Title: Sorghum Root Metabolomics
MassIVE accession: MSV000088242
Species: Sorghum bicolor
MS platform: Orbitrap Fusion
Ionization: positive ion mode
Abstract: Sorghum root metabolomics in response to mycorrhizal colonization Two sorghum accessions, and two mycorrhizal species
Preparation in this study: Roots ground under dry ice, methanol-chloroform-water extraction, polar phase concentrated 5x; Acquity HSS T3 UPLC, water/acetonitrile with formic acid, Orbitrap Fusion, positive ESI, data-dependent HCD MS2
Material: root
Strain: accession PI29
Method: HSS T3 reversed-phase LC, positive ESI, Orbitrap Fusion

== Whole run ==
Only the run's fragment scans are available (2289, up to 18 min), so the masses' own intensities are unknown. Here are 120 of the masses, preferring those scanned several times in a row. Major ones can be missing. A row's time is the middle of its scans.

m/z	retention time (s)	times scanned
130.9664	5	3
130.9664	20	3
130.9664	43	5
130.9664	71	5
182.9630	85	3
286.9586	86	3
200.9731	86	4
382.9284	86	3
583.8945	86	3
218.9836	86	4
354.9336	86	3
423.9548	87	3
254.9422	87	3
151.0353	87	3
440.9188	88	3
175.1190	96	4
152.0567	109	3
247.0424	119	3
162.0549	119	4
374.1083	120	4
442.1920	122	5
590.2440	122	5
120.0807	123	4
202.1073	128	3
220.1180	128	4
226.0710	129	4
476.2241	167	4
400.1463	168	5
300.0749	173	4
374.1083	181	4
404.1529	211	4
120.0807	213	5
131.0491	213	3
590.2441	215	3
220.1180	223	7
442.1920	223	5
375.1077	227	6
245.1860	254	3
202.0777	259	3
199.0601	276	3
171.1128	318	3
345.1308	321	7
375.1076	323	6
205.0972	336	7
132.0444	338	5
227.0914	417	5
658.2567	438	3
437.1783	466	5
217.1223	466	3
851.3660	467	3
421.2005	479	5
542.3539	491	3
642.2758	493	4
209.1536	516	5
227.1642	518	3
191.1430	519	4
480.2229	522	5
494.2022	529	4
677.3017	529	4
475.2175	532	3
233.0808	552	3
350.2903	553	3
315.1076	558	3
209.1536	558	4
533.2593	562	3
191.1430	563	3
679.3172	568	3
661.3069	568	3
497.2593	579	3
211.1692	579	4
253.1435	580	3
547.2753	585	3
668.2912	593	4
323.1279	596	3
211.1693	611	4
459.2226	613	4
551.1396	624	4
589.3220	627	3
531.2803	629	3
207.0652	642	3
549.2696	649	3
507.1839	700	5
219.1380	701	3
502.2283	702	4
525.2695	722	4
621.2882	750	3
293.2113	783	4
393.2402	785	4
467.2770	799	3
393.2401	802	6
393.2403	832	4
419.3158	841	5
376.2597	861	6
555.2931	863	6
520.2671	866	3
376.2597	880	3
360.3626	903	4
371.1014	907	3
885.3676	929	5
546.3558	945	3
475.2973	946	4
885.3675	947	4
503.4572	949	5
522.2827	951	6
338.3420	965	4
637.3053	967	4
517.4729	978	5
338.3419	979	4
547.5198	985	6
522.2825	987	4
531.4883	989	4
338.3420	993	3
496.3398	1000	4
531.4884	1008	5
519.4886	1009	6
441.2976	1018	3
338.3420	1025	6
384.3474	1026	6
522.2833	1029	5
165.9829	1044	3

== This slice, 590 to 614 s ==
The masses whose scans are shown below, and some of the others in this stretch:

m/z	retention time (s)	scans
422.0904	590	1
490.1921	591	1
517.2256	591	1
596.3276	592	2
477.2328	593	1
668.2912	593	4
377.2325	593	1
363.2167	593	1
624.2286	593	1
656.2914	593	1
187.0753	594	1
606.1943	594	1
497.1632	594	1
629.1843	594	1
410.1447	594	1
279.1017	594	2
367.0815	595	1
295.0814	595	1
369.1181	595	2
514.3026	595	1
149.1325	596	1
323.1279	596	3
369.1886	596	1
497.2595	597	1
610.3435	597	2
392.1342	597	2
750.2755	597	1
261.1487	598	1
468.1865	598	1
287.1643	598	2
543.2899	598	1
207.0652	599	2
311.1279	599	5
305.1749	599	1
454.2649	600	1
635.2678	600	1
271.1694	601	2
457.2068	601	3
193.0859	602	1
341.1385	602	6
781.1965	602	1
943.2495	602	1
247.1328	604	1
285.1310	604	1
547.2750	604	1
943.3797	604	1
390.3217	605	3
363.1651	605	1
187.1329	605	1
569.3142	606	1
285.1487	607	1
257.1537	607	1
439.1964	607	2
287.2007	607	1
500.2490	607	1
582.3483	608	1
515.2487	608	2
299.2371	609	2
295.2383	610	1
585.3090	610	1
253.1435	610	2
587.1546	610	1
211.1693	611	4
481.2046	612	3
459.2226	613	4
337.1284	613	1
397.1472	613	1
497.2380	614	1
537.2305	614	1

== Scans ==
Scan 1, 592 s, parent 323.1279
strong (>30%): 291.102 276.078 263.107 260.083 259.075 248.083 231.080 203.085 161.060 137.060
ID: The ion is C20H19O4+. (p = 1.00).
Annotated peaks: 137.060: C8H9O2+; 161.060: C10H9O2+; 203.085: C16H11+; 231.080: C17H11O+; 248.083: C17H12O2+•; 259.075: C18H11O2+; 260.083: C18H12O2+•; 263.107: C18H15O2+

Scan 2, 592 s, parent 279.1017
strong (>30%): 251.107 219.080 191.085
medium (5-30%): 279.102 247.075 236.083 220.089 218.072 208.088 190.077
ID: The ion is C18H15O3+. (p = 1.00).
Annotated peaks: 190.077: C15H10+•; 191.085: C15H11+; 218.072: C16H10O+•; 219.080: C16H11O+; 236.083: C16H12O2+•; 247.075: C17H11O2+; 251.107: C17H15O2+; 279.102: C18H15O3+ precursor

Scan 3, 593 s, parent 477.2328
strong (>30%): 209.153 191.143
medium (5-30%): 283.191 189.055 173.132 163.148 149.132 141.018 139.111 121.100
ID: Tentative composition C22H37O11+. (p = 0.57).
Annotated peaks: 121.100: C9H13+; 139.111: C9H15O+; 141.018: C6H5O4+; 149.132: C11H17+; 163.148: C12H19+; 173.132: C13H17+; 189.055: C11H9O3+; 191.143: C13H19O+; 209.153: C13H21O2+

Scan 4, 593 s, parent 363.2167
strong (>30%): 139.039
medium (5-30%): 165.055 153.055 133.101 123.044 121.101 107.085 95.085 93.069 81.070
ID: The ion is C21H31O5+. (p = 1.00).
Annotated peaks: 81.070: C6H9+; 93.069: C7H9+; 95.085: C7H11+; 107.085: C8H11+; 121.101: C9H13+; 123.044: C7H7O2+; 133.101: C10H13+; 139.039: C7H7O3+; 153.055: C8H9O3+; 165.055: C9H9O3+

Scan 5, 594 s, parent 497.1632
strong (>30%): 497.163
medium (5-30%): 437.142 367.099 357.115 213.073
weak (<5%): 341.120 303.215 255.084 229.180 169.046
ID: Likely formula C21H30O12 ([M+Na]+, ion C21H30NaO12+). (p = 0.95).
Annotated peaks: 169.046: C6H10NaO4+; 213.073: C8H14NaO5+; 229.180: C13H25O3+; 255.084: C10H16NaO6+; 341.120: C14H22NaO8+; 357.115: C14H22NaO9+; 367.099: C15H20NaO9+; 437.142: C21H25O10+; 497.163: C21H30NaO12+ precursor

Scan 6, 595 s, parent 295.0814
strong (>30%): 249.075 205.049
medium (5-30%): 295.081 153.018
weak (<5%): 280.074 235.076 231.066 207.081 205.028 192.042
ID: Likely formula C14H14O7 ([M+H]+, ion C14H15O7+). (p = 0.99). Class: Benzopyrans.
Annotated peaks: 153.018: C7H5O4+; 205.049: C11H9O4+; 249.075: C13H13O5+; 295.081: C14H15O7+ precursor
Structure candidates for C14H14O7 [M+H]+, most likely first: O=C(O)C(O)CCCc1cc(=O)c2c(O)cc(O)cc2o1 (in silico), p=0.15; none of these, p=0.85

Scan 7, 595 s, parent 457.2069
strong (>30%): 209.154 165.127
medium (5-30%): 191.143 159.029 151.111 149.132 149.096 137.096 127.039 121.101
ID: The ion is C22H33O10+. (p = 0.99). Class: Fatty Acyls.
Annotated peaks: 121.101: C9H13+; 127.039: C6H7O3+; 137.096: C9H13O+; 149.096: C10H13O+; 149.132: C11H17+; 151.111: C10H15O+; 159.029: C6H7O5+; 165.127: C11H17O+; 191.143: C13H19O+; 209.154: C13H21O2+

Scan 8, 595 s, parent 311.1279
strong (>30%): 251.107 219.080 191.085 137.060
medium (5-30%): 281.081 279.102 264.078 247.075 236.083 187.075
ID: The ion is C19H19O4+. (p = 1.00).
Annotated peaks: 137.060: C8H9O2+; 187.075: C12H11O2+; 191.085: C15H11+; 219.080: C16H11O+; 236.083: C16H12O2+•; 247.075: C17H11O2+; 251.107: C17H15O2+; 264.078: C17H12O3+•; 279.102: C18H15O3+; 281.081: C17H13O4+

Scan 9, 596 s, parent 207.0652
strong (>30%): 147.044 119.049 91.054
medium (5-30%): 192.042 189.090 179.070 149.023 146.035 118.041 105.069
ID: The ion is C11H11O4+. (p = 1.00). Class: Cinnamic acids and derivatives.
Annotated peaks: 91.054: C7H7+; 105.069: C8H9+; 118.041: C8H6O+•; 119.049: C8H7O+; 146.035: C9H6O2+•; 147.044: C9H7O2+; 149.023: C8H5O3+; 179.070: C10H11O3+; 192.042: C10H8O4+•

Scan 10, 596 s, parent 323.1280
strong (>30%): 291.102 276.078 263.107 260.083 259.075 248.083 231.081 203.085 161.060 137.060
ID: The ion is C20H19O4+. (p = 1.00).
Annotated peaks: 137.060: C8H9O2+; 161.060: C10H9O2+; 203.085: C16H11+; 231.081: C17H11O+; 248.083: C17H12O2+•; 259.075: C18H11O2+; 260.083: C18H12O2+•; 291.102: C19H15O3+

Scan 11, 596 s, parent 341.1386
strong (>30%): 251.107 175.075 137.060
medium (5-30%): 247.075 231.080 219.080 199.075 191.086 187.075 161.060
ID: The ion is C20H21O5+. (p = 1.00).
Annotated peaks: 137.060: C8H9O2+; 161.060: C10H9O2+; 175.075: C11H11O2+; 187.075: C12H11O2+; 191.086: C15H11+; 199.075: C13H11O2+; 219.080: C16H11O+; 231.080: C17H11O+; 247.075: C17H11O2+; 251.107: C17H15O2+
Structure candidates for C20H22O6 [M+H-H2O]+, most likely first: Dehydrodiconiferyl alcohol, COc1cc(C2Oc3c(OC)cc(C=CCO)cc3C2CO)ccc1O, p=0.10; COc1cc(C2Oc3cc(C=CCO)cc(OC)c3C2CO)ccc1O, p=0.03; none of these, p=0.87

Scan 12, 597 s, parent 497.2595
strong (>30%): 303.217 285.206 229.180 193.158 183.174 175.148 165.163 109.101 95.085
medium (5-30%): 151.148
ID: Likely formula C22H40O12 ([M+H]+, ion C22H41O12+). (p = 0.85).
Annotated peaks: 95.085: C7H11+; 109.101: C8H13+; 151.148: C11H19+; 165.163: C12H21+; 175.148: C13H19+; 183.174: C12H23O+; 193.158: C13H21O+; 229.180: C13H25O3+; 285.206: C16H29O4+; 303.217: C16H31O5+

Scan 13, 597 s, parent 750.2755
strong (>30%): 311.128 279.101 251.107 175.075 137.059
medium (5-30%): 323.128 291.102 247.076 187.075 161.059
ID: By mass alone: 137.059 C8H9O2+.

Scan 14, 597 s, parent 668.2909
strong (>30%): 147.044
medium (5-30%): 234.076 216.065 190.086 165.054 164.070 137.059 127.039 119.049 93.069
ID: The ion is C32H46NO14+. (p = 0.92).
Annotated peaks: 93.069: C7H9+; 119.049: C8H7O+; 127.039: C6H7O3+; 137.059: C8H9O2+; 147.044: C9H7O2+; 164.070: C9H10NO2+; 165.054: C9H9O3+; 190.086: C11H12NO2+; 216.065: C12H10NO3+; 234.076: C12H12NO4+

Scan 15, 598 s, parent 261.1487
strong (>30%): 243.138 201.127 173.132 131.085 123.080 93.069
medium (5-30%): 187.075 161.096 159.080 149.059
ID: Likely formula C16H20O3 ([M+H]+, ion C16H21O3+). (p = 0.78).
Annotated peaks: 93.069: C7H9+; 123.080: C8H11O+; 131.085: C10H11+; 149.059: C9H9O2+; 159.080: C11H11O+; 161.096: C11H13O+; 173.132: C13H17+; 187.075: C12H11O2+; 201.127: C14H17O+; 243.138: C16H19O2+

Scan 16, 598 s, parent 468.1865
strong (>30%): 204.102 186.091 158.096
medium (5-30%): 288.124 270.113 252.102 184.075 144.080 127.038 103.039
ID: Likely formula C22H29NO10 ([M+H]+, ion C22H30NO10+). (p = 0.98).
Annotated peaks: 103.039: C4H7O3+; 127.038: C6H7O3+; 144.080: C10H10N+; 158.096: C11H12N+; 184.075: C12H10NO+; 186.091: C12H12NO+; 204.102: C12H14NO2+; 252.102: C16H14NO2+
Structure candidates for C22H29NO10 [M+H]+, most likely first: CC(O)(CC(=O)O)CC(=O)OCC1OC(OCCc2c[nH]c3ccccc23)C(O)C(O)C1O (in silico), p=0.11; none of these, p=0.89

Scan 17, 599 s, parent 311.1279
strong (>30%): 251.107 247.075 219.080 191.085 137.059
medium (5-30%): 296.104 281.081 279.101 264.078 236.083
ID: The ion is C19H19O4+. (p = 1.00).
Annotated peaks: 137.059: C8H9O2+; 191.085: C15H11+; 219.080: C16H11O+; 236.083: C16H12O2+•; 247.075: C17H11O2+; 251.107: C17H15O2+; 279.101: C18H15O3+

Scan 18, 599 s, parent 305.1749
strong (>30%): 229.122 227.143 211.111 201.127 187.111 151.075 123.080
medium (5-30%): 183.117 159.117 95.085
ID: The ion is C18H25O4+. (p = 1.00).
Annotated peaks: 95.085: C7H11+; 123.080: C8H11O+; 151.075: C9H11O2+; 159.117: C12H15+; 183.117: C14H15+; 187.111: C13H15O+; 201.127: C14H17O+; 211.111: C15H15O+; 227.143: C16H19O+; 229.122: C15H17O2+

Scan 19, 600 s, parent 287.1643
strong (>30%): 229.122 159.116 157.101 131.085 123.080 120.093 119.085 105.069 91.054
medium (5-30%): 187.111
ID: The ion is C18H23O3+. (p = 0.98).
Annotated peaks: 91.054: C7H7+; 105.069: C8H9+; 119.085: C9H11+; 120.093: C9H12+•; 123.080: C8H11O+; 131.085: C10H11+; 157.101: C12H13+; 159.116: C12H15+; 187.111: C13H15O+; 229.122: C15H17O2+

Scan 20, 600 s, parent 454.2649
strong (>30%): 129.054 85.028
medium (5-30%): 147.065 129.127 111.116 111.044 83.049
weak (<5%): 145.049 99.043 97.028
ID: Likely formula C20H36O10 ([M+NH4]+, ion C20H40NO10+). (p = 0.99). Class: Fatty Acyls.
Annotated peaks: 83.049: C5H7O+; 85.028: C4H5O2+; 97.028: C5H5O2+; 111.044: C6H7O2+; 111.116: C8H15+; 129.054: C6H9O3+; 129.127: C8H17O+; 147.065: C6H11O4+
Structure candidates for C20H36O10 [M+NH4]+, most likely first: C=CC(CCCCC)OC1OC(COC2OC(C)C(O)C(O)C2O)C(O)C(O)C1O, p=0.19; none of these, p=0.81

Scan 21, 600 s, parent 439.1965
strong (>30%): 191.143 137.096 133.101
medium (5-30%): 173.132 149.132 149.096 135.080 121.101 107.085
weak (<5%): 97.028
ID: The ion is C22H31O9+. (p = 0.94).
Annotated peaks: 97.028: C5H5O2+; 107.085: C8H11+; 121.101: C9H13+; 133.101: C10H13+; 135.080: C9H11O+; 137.096: C9H13O+; 149.096: C10H13O+; 149.132: C11H17+; 173.132: C13H17+; 191.143: C13H19O+

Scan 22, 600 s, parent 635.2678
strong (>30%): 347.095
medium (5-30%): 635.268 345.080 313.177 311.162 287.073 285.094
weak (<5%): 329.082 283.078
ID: Likely formula C30H44O13 ([M+Na]+, ion C30H44NaO13+). (p = 0.98).
Annotated peaks: 285.094: C11H18NaO7+; 287.073: C10H16NaO8+; 313.177: C18H26NaO3+; 345.080: C14H17O10+; 347.095: C12H20NaO10+; 635.268: C30H44NaO13+ precursor

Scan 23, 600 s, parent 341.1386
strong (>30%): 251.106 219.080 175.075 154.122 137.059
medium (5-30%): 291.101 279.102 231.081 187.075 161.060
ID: The ion is C20H21O5+. (p = 1.00).
Annotated peaks: 137.059: C8H9O2+; 161.060: C10H9O2+; 175.075: C11H11O2+; 187.075: C12H11O2+; 219.080: C16H11O+; 231.081: C17H11O+; 251.106: C17H15O2+; 279.102: C18H15O3+; 291.101: C19H15O3+
Structure candidates for C20H22O6 [M+H-H2O]+, most likely first: Dehydrodiconiferyl alcohol, COc1cc(C2Oc3c(OC)cc(C=CCO)cc3C2CO)ccc1O, p=0.09; COc1cc(C2Oc3cc(C=CCO)cc(OC)c3C2CO)ccc1O, p=0.03; none of these, p=0.88

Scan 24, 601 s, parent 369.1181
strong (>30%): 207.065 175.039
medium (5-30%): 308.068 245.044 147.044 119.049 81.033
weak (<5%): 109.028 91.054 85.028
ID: The ion is C17H21O9+. (p = 0.99).
Annotated peaks: 81.033: C5H5O+; 91.054: C7H7+; 109.028: C6H5O2+; 119.049: C8H7O+; 147.044: C9H7O2+; 175.039: C10H7O3+; 207.065: C11H11O4+

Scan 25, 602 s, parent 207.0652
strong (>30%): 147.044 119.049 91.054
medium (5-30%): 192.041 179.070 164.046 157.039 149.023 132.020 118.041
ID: The ion is C11H11O4+. (p = 1.00). Class: Cinnamic acids and derivatives.
Annotated peaks: 91.054: C7H7+; 118.041: C8H6O+•; 119.049: C8H7O+; 147.044: C9H7O2+; 149.023: C8H5O3+; 164.046: C9H8O3+•; 179.070: C10H11O3+; 192.041: C10H8O4+•

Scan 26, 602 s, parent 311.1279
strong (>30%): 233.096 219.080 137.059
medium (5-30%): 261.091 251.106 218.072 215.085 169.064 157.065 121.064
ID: The ion is C19H19O4+. (p = 1.00).
Annotated peaks: 121.064: C8H9O+; 137.059: C8H9O2+; 157.065: C11H9O+; 169.064: C12H9O+; 215.085: C17H11+; 218.072: C16H10O+•; 219.080: C16H11O+; 233.096: C17H13O+; 251.106: C17H15O2+; 261.091: C18H13O2+

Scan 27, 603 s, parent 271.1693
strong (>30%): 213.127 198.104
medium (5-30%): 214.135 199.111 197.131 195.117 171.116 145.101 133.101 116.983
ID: The ion is C18H23O2+. (p = 1.00).
Annotated peaks: 133.101: C10H13+; 145.101: C11H13+; 171.116: C13H15+; 195.117: C15H15+; 197.131: C15H17+; 198.104: C14H14O+•; 199.111: C14H15O+; 213.127: C15H17O+; 214.135: C15H18O+•

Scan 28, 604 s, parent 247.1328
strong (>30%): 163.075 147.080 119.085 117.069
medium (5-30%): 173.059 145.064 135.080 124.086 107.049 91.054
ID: The ion is C15H19O3+. (p = 1.00).
Annotated peaks: 91.054: C7H7+; 107.049: C7H7O+; 117.069: C9H9+; 119.085: C9H11+; 135.080: C9H11O+; 145.064: C10H9O+; 147.080: C10H11O+; 163.075: C10H11O2+; 173.059: C11H9O2+

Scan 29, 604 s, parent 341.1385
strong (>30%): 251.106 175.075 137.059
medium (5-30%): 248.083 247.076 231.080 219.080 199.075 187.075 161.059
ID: The ion is C20H21O5+. (p = 1.00).
Annotated peaks: 137.059: C8H9O2+; 161.059: C10H9O2+; 175.075: C11H11O2+; 187.075: C12H11O2+; 199.075: C13H11O2+; 219.080: C16H11O+; 231.080: C17H11O+; 248.083: C17H12O2+•; 251.106: C17H15O2+

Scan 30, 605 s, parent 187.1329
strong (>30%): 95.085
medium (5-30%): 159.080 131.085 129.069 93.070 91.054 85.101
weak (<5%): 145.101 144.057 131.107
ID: The ion is C10H19O3+. (p = 0.99).
Annotated peaks: 85.101: C6H13+; 91.054: C7H7+; 93.070: C7H9+; 95.085: C7H11+

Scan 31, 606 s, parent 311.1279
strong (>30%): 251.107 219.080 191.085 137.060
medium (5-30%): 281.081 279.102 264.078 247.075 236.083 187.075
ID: The ion is C19H19O4+. (p = 1.00).
Annotated peaks: 137.060: C8H9O2+; 187.075: C12H11O2+; 191.085: C15H11+; 219.080: C16H11O+; 236.083: C16H12O2+•; 247.075: C17H11O2+; 251.107: C17H15O2+; 264.078: C17H12O3+•; 279.102: C18H15O3+; 281.081: C17H13O4+

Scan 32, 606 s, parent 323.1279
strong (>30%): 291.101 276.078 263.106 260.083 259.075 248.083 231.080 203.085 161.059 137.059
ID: The ion is C20H19O4+. (p = 1.00).
Annotated peaks: 137.059: C8H9O2+; 161.059: C10H9O2+; 203.085: C16H11+; 231.080: C17H11O+; 248.083: C17H12O2+•; 259.075: C18H11O2+; 260.083: C18H12O2+•; 263.106: C18H15O2+; 291.101: C19H15O3+

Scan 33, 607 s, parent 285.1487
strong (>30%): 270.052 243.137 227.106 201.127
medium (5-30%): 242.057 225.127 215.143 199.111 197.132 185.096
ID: The ion is C18H21O3+. (p = 0.98).
Annotated peaks: 185.096: C13H13O+; 197.132: C15H17+; 199.111: C14H15O+; 201.127: C14H17O+; 215.143: C15H19O+; 225.127: C16H17O+; 227.106: C15H15O2+; 243.137: C16H19O2+

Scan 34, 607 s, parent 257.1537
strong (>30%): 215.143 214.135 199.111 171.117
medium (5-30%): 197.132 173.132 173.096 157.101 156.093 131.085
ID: The ion is C17H21O2+. (p = 0.99).
Annotated peaks: 131.085: C10H11+; 156.093: C12H12+•; 157.101: C12H13+; 171.117: C13H15+; 173.096: C12H13O+; 173.132: C13H17+; 197.132: C15H17+; 199.111: C14H15O+; 214.135: C15H18O+•; 215.143: C15H19O+

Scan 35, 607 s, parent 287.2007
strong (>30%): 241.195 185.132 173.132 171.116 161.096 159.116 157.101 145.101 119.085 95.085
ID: The ion is C19H27O2+. (p = 0.99).
Annotated peaks: 95.085: C7H11+; 119.085: C9H11+; 145.101: C11H13+; 157.101: C12H13+; 159.116: C12H15+; 161.096: C11H13O+; 171.116: C13H15+; 173.132: C13H17+; 185.132: C14H17+; 241.195: C18H25+

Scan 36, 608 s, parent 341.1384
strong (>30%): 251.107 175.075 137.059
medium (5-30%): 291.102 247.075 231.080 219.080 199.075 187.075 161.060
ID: The ion is C20H21O5+. (p = 1.00).
Annotated peaks: 137.059: C8H9O2+; 161.060: C10H9O2+; 175.075: C11H11O2+; 187.075: C12H11O2+; 199.075: C13H11O2+; 219.080: C16H11O+; 231.080: C17H11O+; 247.075: C17H11O2+; 251.107: C17H15O2+

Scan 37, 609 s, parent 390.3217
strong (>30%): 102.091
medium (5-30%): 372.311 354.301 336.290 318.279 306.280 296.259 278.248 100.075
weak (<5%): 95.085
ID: Likely formula C21H43NO5 ([M+H]+, ion C21H44NO5+). (p = 0.82).
Annotated peaks: 95.085: C7H11+; 100.075: C5H10NO+; 102.091: C5H12NO+; 278.248: C18H32NO+; 372.311: C21H42NO4+

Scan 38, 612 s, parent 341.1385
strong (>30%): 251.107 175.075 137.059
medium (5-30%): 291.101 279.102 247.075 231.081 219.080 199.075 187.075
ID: The ion is C20H21O5+. (p = 1.00).
Annotated peaks: 137.059: C8H9O2+; 175.075: C11H11O2+; 187.075: C12H11O2+; 199.075: C13H11O2+; 219.080: C16H11O+; 231.081: C17H11O+; 247.075: C17H11O2+; 291.101: C19H15O3+
Structure candidates for C20H22O6 [M+H-H2O]+, most likely first: Dehydrodiconiferyl alcohol, COc1cc(C2Oc3c(OC)cc(C=CCO)cc3C2CO)ccc1O, p=0.10; COc1cc(C2Oc3cc(C=CCO)cc(OC)c3C2CO)ccc1O, p=0.03; none of these, p=0.87

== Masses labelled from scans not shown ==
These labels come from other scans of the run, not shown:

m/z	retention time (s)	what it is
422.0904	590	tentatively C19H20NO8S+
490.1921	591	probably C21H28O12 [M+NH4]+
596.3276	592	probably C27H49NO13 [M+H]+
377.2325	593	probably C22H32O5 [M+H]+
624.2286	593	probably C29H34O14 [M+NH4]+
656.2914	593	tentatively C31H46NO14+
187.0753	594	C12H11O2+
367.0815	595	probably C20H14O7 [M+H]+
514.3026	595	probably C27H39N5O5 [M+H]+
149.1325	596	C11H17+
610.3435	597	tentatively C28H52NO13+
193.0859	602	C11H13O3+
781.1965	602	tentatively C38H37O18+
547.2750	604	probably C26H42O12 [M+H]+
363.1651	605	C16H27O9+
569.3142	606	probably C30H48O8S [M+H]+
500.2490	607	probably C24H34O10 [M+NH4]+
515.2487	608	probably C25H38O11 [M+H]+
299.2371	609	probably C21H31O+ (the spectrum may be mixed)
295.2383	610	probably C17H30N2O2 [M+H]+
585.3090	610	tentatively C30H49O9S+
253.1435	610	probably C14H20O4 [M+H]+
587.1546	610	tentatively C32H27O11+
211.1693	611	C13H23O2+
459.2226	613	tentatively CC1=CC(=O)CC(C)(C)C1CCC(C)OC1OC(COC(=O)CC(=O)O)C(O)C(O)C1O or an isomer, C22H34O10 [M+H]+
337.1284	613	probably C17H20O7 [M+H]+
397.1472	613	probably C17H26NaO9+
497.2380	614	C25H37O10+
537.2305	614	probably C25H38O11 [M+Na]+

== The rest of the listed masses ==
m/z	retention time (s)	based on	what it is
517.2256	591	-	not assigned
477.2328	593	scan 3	tentatively C22H37O11+
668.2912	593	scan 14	C32H46NO14+
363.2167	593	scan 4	C21H31O5+
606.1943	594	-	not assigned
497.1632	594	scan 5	probably C21H30O12 [M+Na]+
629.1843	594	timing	probably [M+Na]+ of the molecule that gives 624.2286 (C29H34O14)
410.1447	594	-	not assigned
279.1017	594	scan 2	C18H15O3+
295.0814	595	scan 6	probably C14H14O7 [M+H]+
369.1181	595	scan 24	C17H21O9+
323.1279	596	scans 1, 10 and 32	C20H19O4+
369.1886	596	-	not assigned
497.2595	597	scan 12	probably C22H40O12 [M+H]+
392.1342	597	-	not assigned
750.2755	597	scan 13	not assigned
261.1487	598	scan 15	probably C16H20O3 [M+H]+
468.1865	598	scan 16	probably C22H29NO10 [M+H]+
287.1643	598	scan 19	C18H23O3+
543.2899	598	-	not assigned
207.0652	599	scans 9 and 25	C11H11O4+
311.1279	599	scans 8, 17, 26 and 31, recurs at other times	C19H19O4+ (perhaps background, or a peak's tail)
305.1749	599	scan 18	C18H25O4+
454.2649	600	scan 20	probably C20H36O10 [M+NH4]+
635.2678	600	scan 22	probably C30H44O13 [M+Na]+
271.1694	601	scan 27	C18H23O2+
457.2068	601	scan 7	C22H33O10+
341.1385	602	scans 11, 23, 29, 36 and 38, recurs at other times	C20H21O5+ (perhaps background, or a peak's tail)
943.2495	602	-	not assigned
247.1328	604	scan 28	C15H19O3+
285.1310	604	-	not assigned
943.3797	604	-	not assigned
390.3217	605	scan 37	probably C21H43NO5 [M+H]+
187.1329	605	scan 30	C10H19O3+
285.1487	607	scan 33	C18H21O3+
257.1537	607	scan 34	C17H21O2+
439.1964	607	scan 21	C22H31O9+
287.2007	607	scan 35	C19H27O2+
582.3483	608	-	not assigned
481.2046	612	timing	probably [M+Na]+ of the molecule that gives 459.2226 (C22H34O10)

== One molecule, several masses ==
- At 593 s, 2 masses probably come from one molecule, C29H34O14: 624.2286 [M+NH4]+ and 629.1843 [M+Na]+.
- At 613 s, 2 masses probably come from one molecule, tentatively CC1=CC(=O)CC(C)(C)C1CCC(C)OC1OC(COC(=O)CC(=O)O)C(O)C(O)C1O or an isomer (C22H34O10): 459.2226 [M+H]+ and 481.2046 [M+Na]+.